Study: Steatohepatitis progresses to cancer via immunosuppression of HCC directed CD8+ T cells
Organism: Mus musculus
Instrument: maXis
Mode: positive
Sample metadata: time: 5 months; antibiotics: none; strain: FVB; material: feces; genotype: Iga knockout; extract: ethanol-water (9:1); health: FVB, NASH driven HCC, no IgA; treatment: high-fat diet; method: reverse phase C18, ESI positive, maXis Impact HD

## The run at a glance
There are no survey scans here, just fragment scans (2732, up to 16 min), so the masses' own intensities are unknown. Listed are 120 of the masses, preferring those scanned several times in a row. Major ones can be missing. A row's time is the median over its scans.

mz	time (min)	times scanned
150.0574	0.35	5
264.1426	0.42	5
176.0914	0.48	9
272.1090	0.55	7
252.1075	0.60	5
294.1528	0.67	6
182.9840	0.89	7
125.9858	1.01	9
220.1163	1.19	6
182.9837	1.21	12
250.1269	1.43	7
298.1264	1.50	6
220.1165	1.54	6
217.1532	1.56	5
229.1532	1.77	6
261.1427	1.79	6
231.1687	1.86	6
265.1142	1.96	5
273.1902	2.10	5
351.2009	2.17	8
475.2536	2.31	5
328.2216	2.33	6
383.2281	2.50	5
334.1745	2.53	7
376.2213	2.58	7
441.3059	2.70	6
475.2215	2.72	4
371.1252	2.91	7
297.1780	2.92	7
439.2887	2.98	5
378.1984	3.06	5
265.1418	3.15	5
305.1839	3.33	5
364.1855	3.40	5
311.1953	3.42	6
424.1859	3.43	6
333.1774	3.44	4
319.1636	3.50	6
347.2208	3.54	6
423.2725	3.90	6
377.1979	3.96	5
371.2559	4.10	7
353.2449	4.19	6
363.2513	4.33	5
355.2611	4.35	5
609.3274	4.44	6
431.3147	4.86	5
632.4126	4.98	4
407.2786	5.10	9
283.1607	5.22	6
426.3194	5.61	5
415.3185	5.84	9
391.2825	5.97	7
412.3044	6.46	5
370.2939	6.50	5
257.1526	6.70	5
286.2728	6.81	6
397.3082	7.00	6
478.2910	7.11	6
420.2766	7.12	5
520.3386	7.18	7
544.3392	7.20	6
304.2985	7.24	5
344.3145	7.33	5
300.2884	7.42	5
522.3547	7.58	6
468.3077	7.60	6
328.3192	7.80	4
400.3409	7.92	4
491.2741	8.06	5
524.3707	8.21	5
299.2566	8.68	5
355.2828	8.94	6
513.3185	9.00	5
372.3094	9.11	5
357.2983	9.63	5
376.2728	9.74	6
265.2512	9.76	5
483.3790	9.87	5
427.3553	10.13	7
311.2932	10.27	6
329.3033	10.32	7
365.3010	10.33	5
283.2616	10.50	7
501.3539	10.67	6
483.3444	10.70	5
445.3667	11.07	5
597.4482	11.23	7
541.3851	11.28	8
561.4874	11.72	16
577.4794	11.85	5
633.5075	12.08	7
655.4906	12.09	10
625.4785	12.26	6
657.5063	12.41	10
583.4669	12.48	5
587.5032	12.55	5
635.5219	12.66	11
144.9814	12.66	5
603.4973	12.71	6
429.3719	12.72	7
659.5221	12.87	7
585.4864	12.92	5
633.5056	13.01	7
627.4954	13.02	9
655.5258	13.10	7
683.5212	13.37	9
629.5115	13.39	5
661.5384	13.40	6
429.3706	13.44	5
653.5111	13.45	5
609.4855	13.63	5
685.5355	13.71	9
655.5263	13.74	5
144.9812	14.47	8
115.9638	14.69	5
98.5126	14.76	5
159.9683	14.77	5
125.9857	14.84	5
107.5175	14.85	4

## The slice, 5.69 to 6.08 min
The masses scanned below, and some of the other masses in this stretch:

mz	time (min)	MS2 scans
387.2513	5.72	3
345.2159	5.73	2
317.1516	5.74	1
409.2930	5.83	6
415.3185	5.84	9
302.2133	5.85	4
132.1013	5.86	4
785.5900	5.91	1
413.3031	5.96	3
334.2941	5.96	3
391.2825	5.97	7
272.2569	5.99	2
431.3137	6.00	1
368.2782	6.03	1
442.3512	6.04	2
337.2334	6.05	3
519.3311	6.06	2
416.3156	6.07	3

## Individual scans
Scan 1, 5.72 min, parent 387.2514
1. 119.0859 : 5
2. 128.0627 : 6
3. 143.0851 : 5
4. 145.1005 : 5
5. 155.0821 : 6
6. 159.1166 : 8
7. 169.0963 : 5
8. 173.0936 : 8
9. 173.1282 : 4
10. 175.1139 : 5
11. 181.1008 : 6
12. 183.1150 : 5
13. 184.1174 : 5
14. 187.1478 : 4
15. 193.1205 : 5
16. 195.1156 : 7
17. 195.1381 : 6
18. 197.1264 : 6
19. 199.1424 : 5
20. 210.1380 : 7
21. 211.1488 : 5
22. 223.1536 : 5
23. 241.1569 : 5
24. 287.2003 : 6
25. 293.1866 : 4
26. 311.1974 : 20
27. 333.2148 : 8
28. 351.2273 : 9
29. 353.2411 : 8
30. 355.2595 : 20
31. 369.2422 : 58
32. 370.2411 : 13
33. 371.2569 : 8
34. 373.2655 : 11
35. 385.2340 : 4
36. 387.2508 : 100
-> Composition C24H35O4+; not identified further.
Annotated peaks: m/z 387.2508 precursor; m/z 369.2422 C24H33O3+ (loss of H2O); m/z 351.2273 C24H31O2+ (loss of 2 H2O); m/z 311.1974 C21H27O2+ (loss of C3H8O2); m/z 293.1866 C21H25O+; m/z 287.2003 C19H27O2+ (loss of C5H8O2); m/z 241.1569 C17H21O+ (loss of C7H14O3); m/z 211.1488 C16H19+ (loss of C8H16O4); m/z 195.1381 C12H19O2+ (loss of C12H16O2); m/z 195.1156 C15H15+ (loss of C9H20O4); m/z 193.1205 C12H17O2+ (loss of C12H18O2); m/z 187.1478 C14H19+; m/z 183.1150 C14H15+; m/z 181.1008 C14H13+; m/z 173.0936 C12H13O+; m/z 159.1166 C12H15+; m/z 145.1005 C11H13+; m/z 143.0851 C11H11+; m/z 119.0859 C9H11+

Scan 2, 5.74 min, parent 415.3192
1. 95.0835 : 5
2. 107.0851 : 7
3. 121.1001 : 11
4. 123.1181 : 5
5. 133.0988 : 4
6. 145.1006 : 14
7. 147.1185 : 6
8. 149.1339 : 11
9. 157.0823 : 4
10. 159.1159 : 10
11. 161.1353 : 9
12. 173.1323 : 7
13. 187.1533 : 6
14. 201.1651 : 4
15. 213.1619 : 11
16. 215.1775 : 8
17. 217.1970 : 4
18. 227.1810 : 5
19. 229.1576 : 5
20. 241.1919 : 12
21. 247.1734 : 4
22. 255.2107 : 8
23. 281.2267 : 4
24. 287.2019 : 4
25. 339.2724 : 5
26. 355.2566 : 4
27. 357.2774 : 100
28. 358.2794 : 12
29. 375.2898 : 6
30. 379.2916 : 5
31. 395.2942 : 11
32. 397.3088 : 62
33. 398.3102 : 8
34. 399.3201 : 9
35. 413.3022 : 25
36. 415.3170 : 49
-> Composition C27H43O3+; not identified further. Class: Steroids and steroid derivatives.
Annotated peaks: m/z 415.3170 precursor; m/z 397.3088 C27H41O2+ (loss of H2O); m/z 375.2898 C24H39O3+ (loss of C3H4); m/z 357.2774 C24H37O2+ (loss of C3H6O); m/z 287.2019 C19H27O2+ (loss of C8H16O); m/z 281.2267 C21H29+ (loss of C6H14O3); m/z 255.2107 C19H27+ (loss of C8H16O3); m/z 241.1919 C18H25+ (loss of C9H18O3); m/z 229.1576 C16H21O+ (loss of C11H22O2); m/z 215.1775 C16H23+; m/z 213.1619 C16H21+; m/z 173.1323 C13H17+; m/z 159.1159 C12H15+; m/z 145.1006 C11H13+; m/z 133.0988 C10H13+; m/z 121.1001 C9H13+; m/z 107.0851 C8H11+; m/z 95.0835 C7H11+

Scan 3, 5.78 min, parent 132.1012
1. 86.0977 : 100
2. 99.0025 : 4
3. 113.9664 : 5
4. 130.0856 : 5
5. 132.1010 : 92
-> Ion C6H14NO2+, likely [M+H]+ of C6H13NO2; structure open.
Annotated peaks: m/z 132.1010 precursor; m/z 86.0977 C5H12N+ (loss of CH2O2)

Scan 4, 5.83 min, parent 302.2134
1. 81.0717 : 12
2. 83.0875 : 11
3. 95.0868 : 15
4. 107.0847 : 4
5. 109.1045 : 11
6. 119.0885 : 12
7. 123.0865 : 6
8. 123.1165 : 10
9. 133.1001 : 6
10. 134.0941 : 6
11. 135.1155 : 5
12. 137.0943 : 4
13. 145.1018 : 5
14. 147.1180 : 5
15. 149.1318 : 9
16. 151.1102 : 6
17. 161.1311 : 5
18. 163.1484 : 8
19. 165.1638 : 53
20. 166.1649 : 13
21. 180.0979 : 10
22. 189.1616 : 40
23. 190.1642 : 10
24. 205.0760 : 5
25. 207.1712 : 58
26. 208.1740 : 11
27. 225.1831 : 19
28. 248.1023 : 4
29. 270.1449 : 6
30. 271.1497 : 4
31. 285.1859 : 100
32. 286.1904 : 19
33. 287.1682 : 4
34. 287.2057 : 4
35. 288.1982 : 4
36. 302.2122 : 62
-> Composition C16H32NO2S+; not identified further.
Annotated peaks: m/z 302.2122 precursor; m/z 285.1859 C16H29O2S+ (loss of NH3); m/z 225.1831 C14H25O2+ (loss of C2H7NS); m/z 207.1712 C14H23O+; m/z 189.1616 C14H21+; m/z 165.1638 C12H21+ (loss of C4H11NO2S); m/z 163.1484 C12H19+; m/z 161.1311 C12H17+; m/z 151.1102 C10H15O+; m/z 149.1318 C11H17+; m/z 147.1180 C8H19S+ (loss of C8H13NO2); m/z 145.1018 C11H13+; m/z 135.1155 C10H15+; m/z 134.0941 C9H12N+; m/z 133.1001 C10H13+; m/z 123.1165 C9H15+ (loss of C7H17NO2S); m/z 119.0885 C6H15S+ (loss of C10H17NO2); m/z 107.0847 C8H11+

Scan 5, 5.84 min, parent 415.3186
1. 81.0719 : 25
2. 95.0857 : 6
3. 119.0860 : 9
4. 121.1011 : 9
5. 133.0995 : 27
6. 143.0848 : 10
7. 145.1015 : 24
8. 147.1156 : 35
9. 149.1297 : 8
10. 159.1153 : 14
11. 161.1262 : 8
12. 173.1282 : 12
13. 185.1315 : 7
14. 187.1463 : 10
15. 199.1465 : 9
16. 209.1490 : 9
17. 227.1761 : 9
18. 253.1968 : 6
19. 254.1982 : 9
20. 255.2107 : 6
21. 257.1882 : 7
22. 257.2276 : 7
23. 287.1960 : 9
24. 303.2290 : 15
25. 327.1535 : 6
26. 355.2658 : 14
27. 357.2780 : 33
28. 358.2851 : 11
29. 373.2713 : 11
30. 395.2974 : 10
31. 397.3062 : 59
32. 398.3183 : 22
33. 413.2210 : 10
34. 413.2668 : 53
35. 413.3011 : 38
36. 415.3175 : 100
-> Composition C27H43O3+; not identified further.
Annotated peaks: m/z 415.3175 precursor; m/z 397.3062 C27H41O2+ (loss of H2O); m/z 373.2713 C24H37O3+ (loss of C3H6); m/z 357.2780 C24H37O2+ (loss of C3H6O); m/z 303.2290 C20H31O2+ (loss of C7H12O); m/z 287.1960 C19H27O2+ (loss of C8H16O); m/z 257.2276 C19H29+ (loss of C8H14O3); m/z 257.1882 C18H25O+ (loss of C9H18O2); m/z 255.2107 C19H27+ (loss of C8H16O3); m/z 227.1761 C17H23+ (loss of C10H20O3); m/z 199.1465 C15H19+; m/z 187.1463 C14H19+; m/z 185.1315 C14H17+; m/z 159.1153 C12H15+; m/z 147.1156 C11H15+; m/z 145.1015 C11H13+; m/z 143.0848 C11H11+; m/z 133.0995 C10H13+; m/z 121.1011 C9H13+; m/z 119.0860 C9H11+; m/z 95.0857 C7H11+

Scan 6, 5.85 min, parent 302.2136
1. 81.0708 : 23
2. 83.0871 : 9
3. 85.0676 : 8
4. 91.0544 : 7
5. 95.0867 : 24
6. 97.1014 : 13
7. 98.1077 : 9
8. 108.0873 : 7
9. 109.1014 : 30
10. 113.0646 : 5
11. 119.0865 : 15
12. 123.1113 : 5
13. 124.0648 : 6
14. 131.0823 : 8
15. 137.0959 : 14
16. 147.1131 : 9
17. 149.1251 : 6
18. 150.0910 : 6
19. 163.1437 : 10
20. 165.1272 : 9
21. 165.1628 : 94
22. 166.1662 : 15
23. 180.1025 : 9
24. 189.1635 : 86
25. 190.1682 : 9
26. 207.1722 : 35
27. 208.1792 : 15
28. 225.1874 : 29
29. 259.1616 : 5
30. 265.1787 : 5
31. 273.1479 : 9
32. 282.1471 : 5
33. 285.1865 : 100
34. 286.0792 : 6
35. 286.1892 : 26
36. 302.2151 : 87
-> Composition C16H32NO2S+; not identified further.
Annotated peaks: m/z 302.2151 precursor; m/z 285.1865 C16H29O2S+ (loss of NH3); m/z 207.1722 C14H23O+; m/z 189.1635 C14H21+; m/z 180.1025 C7H18NO2S+ (loss of C9H14); m/z 165.1628 C12H21+ (loss of C4H11NO2S); m/z 165.1272 C11H17O+; m/z 150.0910 C9H12NO+; m/z 137.0959 C9H13O+; m/z 109.1014 C8H13+ (loss of C8H19NO2S); m/z 97.1014 C7H13+; m/z 95.0867 C7H11+; m/z 91.0544 C7H7+; m/z 81.0708 C6H9+

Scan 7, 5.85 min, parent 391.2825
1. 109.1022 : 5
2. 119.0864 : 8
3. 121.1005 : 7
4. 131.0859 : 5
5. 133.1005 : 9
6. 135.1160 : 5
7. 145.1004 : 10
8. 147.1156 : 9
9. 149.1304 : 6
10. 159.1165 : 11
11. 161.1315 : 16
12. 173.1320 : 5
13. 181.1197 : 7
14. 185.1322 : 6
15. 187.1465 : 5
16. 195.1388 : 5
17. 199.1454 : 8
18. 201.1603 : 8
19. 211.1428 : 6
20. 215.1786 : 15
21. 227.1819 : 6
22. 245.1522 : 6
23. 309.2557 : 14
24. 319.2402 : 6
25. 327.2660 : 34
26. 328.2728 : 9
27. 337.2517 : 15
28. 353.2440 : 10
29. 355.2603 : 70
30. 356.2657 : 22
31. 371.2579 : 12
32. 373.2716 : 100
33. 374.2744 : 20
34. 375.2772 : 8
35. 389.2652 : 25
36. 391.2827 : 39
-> Tentative: 12-Ketolithocholic acid (C24H38O4, [M+H]+), CC(CCC(=O)O)C1CCC2C3CCC4CC(O)CCC4(C)C3CC(=O)C12C, or a close isomer.
Annotated peaks: m/z 391.2827 precursor; m/z 373.2716 C24H37O3+ (loss of H2O); m/z 355.2603 C24H35O2+ (loss of 2 H2O); m/z 337.2517 C24H33O+ (loss of 3 H2O); m/z 327.2660 C23H35O+ (loss of CH2O2 + H2O); m/z 319.2402 C24H31+; m/z 309.2557 C23H33+; m/z 245.1522 C16H21O2+ (loss of C8H18O2); m/z 215.1786 C16H23+ (loss of C8H16O4); m/z 201.1603 C15H21+ (loss of C9H18O4); m/z 199.1454 C15H19+ (loss of C9H20O4); m/z 187.1465 C14H19+; m/z 185.1322 C14H17+; m/z 173.1320 C13H17+; m/z 161.1315 C12H17+; m/z 159.1165 C12H15+; m/z 149.1304 C11H17+; m/z 147.1156 C11H15+; m/z 145.1004 C11H13+; m/z 135.1160 C10H15+; m/z 133.1005 C10H13+; m/z 131.0859 C10H11+; m/z 121.1005 C9H13+; m/z 119.0864 C9H11+; m/z 109.1022 C8H13+

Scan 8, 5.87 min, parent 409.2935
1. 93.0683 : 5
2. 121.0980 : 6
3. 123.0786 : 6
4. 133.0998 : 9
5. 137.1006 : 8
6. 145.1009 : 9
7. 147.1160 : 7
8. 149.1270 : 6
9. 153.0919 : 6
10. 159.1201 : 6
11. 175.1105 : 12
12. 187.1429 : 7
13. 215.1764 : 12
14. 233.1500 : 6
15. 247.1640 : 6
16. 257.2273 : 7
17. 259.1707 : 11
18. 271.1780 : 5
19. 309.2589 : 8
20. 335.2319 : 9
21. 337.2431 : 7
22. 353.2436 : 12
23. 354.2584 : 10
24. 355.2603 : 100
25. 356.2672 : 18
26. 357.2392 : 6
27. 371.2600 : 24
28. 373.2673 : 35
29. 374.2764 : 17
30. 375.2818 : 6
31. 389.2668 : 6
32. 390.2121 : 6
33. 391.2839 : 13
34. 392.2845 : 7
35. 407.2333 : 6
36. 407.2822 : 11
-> Composition C24H41O5+; not identified further.
Annotated peaks: m/z 391.2839 C24H39O4+ (loss of H2O); m/z 373.2673 C24H37O3+ (loss of 2 H2O); m/z 357.2392 C23H33O3+; m/z 355.2603 C24H35O2+ (loss of 3 H2O); m/z 309.2589 C23H33+; m/z 257.2273 C19H29+ (loss of C5H12O5); m/z 233.1500 C15H21O2+ (loss of C9H20O3); m/z 215.1764 C16H23+ (loss of C8H18O5); m/z 175.1105 C12H15O+; m/z 147.1160 C11H15+; m/z 145.1009 C11H13+; m/z 133.0998 C10H13+; m/z 123.0786 C8H11O+; m/z 93.0683 C7H9+

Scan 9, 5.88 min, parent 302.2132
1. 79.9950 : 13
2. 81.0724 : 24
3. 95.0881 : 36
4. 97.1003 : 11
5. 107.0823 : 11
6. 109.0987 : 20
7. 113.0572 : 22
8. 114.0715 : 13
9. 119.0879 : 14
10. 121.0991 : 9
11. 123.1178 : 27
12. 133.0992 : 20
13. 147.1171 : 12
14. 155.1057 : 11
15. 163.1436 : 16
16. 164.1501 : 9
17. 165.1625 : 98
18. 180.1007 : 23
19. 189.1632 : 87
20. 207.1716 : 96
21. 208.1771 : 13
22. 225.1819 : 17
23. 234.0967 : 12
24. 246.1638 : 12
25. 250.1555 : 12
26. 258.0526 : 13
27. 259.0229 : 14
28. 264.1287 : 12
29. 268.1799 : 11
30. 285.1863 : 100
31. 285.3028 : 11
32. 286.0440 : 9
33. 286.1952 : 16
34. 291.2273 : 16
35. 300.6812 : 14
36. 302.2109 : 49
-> Composition C16H32NO2S+; not identified further.
Annotated peaks: m/z 302.2109 precursor; m/z 285.1863 C16H29O2S+ (loss of NH3); m/z 225.1819 C14H25O2+ (loss of C2H7NS); m/z 207.1716 C14H23O+; m/z 189.1632 C14H21+; m/z 165.1625 C12H21+ (loss of C4H11NO2S); m/z 155.1057 C9H15O2+ (loss of C7H17NS); m/z 147.1171 C11H15+; m/z 133.0992 C10H13+; m/z 123.1178 C9H15+ (loss of C7H17NO2S); m/z 121.0991 C9H13+; m/z 119.0879 C6H15S+ (loss of C10H17NO2); m/z 113.0572 C6H9O2+ (loss of C10H23NS); m/z 97.1003 C7H13+

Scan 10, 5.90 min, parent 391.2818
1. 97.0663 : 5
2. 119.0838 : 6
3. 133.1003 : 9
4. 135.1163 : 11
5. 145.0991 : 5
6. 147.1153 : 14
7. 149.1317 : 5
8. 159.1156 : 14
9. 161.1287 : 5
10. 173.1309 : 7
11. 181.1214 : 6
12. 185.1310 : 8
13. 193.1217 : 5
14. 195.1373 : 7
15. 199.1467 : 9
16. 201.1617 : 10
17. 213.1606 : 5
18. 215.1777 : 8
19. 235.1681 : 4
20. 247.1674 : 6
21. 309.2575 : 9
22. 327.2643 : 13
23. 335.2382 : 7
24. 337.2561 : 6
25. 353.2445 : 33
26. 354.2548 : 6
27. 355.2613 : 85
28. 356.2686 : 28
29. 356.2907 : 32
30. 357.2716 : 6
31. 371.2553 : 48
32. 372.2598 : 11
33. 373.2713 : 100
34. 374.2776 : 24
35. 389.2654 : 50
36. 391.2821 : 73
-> Composition C24H39O4+; not identified further. Class: Steroids and steroid derivatives. Possibly formed in the source.
Annotated peaks: m/z 391.2821 precursor; m/z 373.2713 C24H37O3+ (loss of H2O); m/z 355.2613 C24H35O2+ (loss of 2 H2O); m/z 327.2643 C23H35O+ (loss of CH2O2 + H2O); m/z 309.2575 C23H33+; m/z 247.1674 C16H23O2+ (loss of C8H16O2); m/z 235.1681 C15H23O2+ (loss of C9H16O2); m/z 215.1777 C16H23+ (loss of C8H16O4); m/z 213.1606 C16H21+ (loss of C8H18O4); m/z 201.1617 C15H21+ (loss of C9H18O4); m/z 199.1467 C15H19+ (loss of C9H20O4); m/z 195.1373 C12H19O2+ (loss of C12H20O2); m/z 193.1217 C12H17O2+ (loss of C12H22O2); m/z 185.1310 C14H17+; m/z 181.1214 C11H17O2+; m/z 173.1309 C13H17+; m/z 159.1156 C12H15+; m/z 149.1317 C11H17+; m/z 147.1153 C11H15+; m/z 145.0991 C11H13+; m/z 135.1163 C10H15+; m/z 133.1003 C10H13+; m/z 119.0838 C9H11+

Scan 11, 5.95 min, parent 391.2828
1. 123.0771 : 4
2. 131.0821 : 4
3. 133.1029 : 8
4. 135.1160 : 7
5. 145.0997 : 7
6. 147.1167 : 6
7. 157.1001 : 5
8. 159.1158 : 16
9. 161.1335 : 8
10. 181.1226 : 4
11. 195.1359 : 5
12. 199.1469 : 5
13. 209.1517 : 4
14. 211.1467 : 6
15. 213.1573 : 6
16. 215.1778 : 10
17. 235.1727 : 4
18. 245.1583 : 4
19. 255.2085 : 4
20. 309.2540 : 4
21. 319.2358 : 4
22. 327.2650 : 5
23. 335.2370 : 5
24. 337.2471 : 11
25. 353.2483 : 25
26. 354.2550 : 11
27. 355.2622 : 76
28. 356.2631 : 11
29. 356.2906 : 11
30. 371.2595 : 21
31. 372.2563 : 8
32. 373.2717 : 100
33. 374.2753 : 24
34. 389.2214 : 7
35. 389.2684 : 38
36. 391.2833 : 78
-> Composition C24H39O4+; not identified further. Class: Steroids and steroid derivatives. Possibly formed in the source.
Annotated peaks: m/z 391.2833 precursor; m/z 373.2717 C24H37O3+ (loss of H2O); m/z 355.2622 C24H35O2+ (loss of 2 H2O); m/z 337.2471 C24H33O+ (loss of 3 H2O); m/z 327.2650 C23H35O+ (loss of CH2O2 + H2O); m/z 215.1778 C16H23+ (loss of C8H16O4); m/z 211.1467 C16H19+; m/z 199.1469 C15H19+ (loss of C9H20O4); m/z 195.1359 C12H19O2+ (loss of C12H20O2); m/z 181.1226 C11H17O2+; m/z 159.1158 C12H15+; m/z 157.1001 C12H13+; m/z 147.1167 C11H15+; m/z 145.0997 C11H13+; m/z 135.1160 C10H15+

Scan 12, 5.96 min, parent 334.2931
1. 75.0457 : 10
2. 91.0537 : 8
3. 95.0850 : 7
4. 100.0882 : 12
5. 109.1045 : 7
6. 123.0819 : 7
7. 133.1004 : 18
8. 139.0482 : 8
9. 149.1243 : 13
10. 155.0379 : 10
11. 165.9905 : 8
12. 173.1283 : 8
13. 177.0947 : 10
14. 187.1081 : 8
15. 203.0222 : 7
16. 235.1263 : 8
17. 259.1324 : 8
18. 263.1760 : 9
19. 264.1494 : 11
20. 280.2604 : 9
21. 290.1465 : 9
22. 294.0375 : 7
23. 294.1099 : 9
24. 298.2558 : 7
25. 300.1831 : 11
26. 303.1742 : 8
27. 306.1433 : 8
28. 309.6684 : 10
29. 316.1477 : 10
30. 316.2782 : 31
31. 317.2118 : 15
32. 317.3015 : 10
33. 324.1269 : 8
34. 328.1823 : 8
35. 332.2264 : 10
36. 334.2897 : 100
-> Best ion formula, uncertain: C18H40NO4+. This scan alone may not settle the call.

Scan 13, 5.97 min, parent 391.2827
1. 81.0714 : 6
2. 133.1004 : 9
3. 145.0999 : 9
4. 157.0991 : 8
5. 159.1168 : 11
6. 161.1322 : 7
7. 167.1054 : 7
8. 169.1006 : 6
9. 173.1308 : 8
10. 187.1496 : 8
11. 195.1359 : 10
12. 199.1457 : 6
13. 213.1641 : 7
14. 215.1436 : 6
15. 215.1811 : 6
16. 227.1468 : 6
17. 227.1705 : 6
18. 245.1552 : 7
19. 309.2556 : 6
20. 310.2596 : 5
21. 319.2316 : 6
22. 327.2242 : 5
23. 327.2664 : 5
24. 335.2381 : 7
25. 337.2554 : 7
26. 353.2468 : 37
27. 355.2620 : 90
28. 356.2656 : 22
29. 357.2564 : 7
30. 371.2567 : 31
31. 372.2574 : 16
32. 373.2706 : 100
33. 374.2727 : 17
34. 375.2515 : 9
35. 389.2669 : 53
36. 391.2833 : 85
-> Composition C24H39O4+; not identified further. Possibly formed in the source.
Annotated peaks: m/z 391.2833 precursor; m/z 375.2515 C23H35O4+ (loss of CH4); m/z 373.2706 C24H37O3+ (loss of H2O); m/z 355.2620 C24H35O2+ (loss of 2 H2O); m/z 327.2664 C23H35O+ (loss of CH2O2 + H2O); m/z 309.2556 C23H33+; m/z 215.1436 C15H19O+ (loss of C9H20O3); m/z 213.1641 C16H21+ (loss of C8H18O4); m/z 199.1457 C15H19+ (loss of C9H20O4); m/z 195.1359 C12H19O2+ (loss of C12H20O2); m/z 173.1308 C13H17+; m/z 169.1006 C13H13+; m/z 167.1054 C10H15O2+; m/z 161.1322 C12H17+; m/z 159.1168 C12H15+; m/z 157.0991 C12H13+; m/z 145.0999 C11H13+; m/z 133.1004 C10H13+

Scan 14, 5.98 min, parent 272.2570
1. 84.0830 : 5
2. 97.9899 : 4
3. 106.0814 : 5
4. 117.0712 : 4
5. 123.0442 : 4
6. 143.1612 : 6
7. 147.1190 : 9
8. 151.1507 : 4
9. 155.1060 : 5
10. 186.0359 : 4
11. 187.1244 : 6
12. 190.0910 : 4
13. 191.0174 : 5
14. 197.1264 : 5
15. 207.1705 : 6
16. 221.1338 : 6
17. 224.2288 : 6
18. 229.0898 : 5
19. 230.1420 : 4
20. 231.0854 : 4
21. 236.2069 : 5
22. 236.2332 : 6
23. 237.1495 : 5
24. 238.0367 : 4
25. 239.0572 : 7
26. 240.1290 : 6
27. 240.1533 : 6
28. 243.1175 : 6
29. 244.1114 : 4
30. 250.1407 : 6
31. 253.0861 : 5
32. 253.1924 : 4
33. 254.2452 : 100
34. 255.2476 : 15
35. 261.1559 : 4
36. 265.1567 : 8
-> Composition C16H34NO2+; not identified further.
Annotated peaks: m/z 254.2452 C16H32NO+ (loss of H2O); m/z 236.2332 C16H30N+ (loss of 2 H2O)

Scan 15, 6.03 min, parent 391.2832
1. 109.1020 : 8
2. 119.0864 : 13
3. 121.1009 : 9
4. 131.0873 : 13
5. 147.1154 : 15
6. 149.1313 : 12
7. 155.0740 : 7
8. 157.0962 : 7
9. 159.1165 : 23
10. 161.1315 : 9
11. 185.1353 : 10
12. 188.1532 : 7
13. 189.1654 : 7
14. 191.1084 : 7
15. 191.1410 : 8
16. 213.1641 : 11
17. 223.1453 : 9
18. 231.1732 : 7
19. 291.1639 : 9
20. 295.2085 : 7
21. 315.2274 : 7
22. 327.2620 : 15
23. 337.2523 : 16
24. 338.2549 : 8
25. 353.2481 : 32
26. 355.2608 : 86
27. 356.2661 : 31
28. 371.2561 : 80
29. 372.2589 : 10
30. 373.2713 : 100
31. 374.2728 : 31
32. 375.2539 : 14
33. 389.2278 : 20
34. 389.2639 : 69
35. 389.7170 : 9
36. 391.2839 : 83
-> Composition C24H39O4+; not identified further.
Annotated peaks: m/z 391.2839 precursor; m/z 375.2539 C23H35O4+ (loss of CH4); m/z 373.2713 C24H37O3+ (loss of H2O); m/z 355.2608 C24H35O2+ (loss of 2 H2O); m/z 337.2523 C24H33O+ (loss of 3 H2O); m/z 315.2274 C21H31O2+ (loss of C3H8O2); m/z 231.1732 C16H23O+ (loss of C8H16O3); m/z 213.1641 C16H21+ (loss of C8H18O4); m/z 191.1410 C13H19O+; m/z 161.1315 C12H17+; m/z 159.1165 C12H15+; m/z 149.1313 C11H17+; m/z 147.1154 C11H15+; m/z 121.1009 C9H13+; m/z 119.0864 C9H11+; m/z 109.1020 C8H13+

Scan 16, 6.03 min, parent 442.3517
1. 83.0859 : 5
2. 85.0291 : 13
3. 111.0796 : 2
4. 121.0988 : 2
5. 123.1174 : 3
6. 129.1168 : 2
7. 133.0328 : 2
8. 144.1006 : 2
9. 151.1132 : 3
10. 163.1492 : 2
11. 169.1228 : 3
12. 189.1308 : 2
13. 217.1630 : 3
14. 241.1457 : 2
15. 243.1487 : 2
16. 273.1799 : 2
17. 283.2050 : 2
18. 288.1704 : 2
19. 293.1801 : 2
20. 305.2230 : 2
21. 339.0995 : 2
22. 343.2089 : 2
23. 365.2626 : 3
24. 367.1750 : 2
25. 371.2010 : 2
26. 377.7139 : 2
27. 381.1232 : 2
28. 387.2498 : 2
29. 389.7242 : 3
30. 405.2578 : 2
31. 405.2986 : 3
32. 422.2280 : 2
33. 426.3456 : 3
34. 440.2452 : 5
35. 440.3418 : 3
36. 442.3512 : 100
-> acylcarnitine; CAR 18:1;O; C25H47NO5; [M+H]+. The places of the oxygens and of any double bond are not determined.
Annotated peaks: m/z 442.3512 precursor; m/z 365.2626 C22H37O4+; m/z 169.1228 C10H17O2+; m/z 144.1006 C7H14NO2+; m/z 123.1174 C9H15+; m/z 121.0988 C9H13+; m/z 111.0796 C7H11O+; m/z 85.0291 C4H5O2+; m/z 83.0859 C6H11+

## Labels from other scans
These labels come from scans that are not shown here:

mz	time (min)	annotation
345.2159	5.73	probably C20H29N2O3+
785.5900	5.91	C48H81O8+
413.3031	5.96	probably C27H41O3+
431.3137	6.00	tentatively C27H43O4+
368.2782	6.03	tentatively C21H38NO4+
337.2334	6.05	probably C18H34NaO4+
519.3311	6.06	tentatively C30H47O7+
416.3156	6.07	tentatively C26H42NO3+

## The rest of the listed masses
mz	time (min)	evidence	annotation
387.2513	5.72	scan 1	C24H35O4+
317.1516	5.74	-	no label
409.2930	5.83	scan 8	C24H41O5+
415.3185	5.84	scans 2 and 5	C27H43O3+
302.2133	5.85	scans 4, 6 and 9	C16H32NO2S+
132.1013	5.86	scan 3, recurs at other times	probably C6H13NO2 [M+H]+ (perhaps background, or a peak's tail)
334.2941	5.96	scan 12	tentatively C18H40NO4+
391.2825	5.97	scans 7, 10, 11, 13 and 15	tentatively 12-Ketolithocholic acid or an isomer, C24H38O4 [M+H]+
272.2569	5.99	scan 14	C16H34NO2+
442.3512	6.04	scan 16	CAR 18:1;O, C25H47NO5 [M+H]+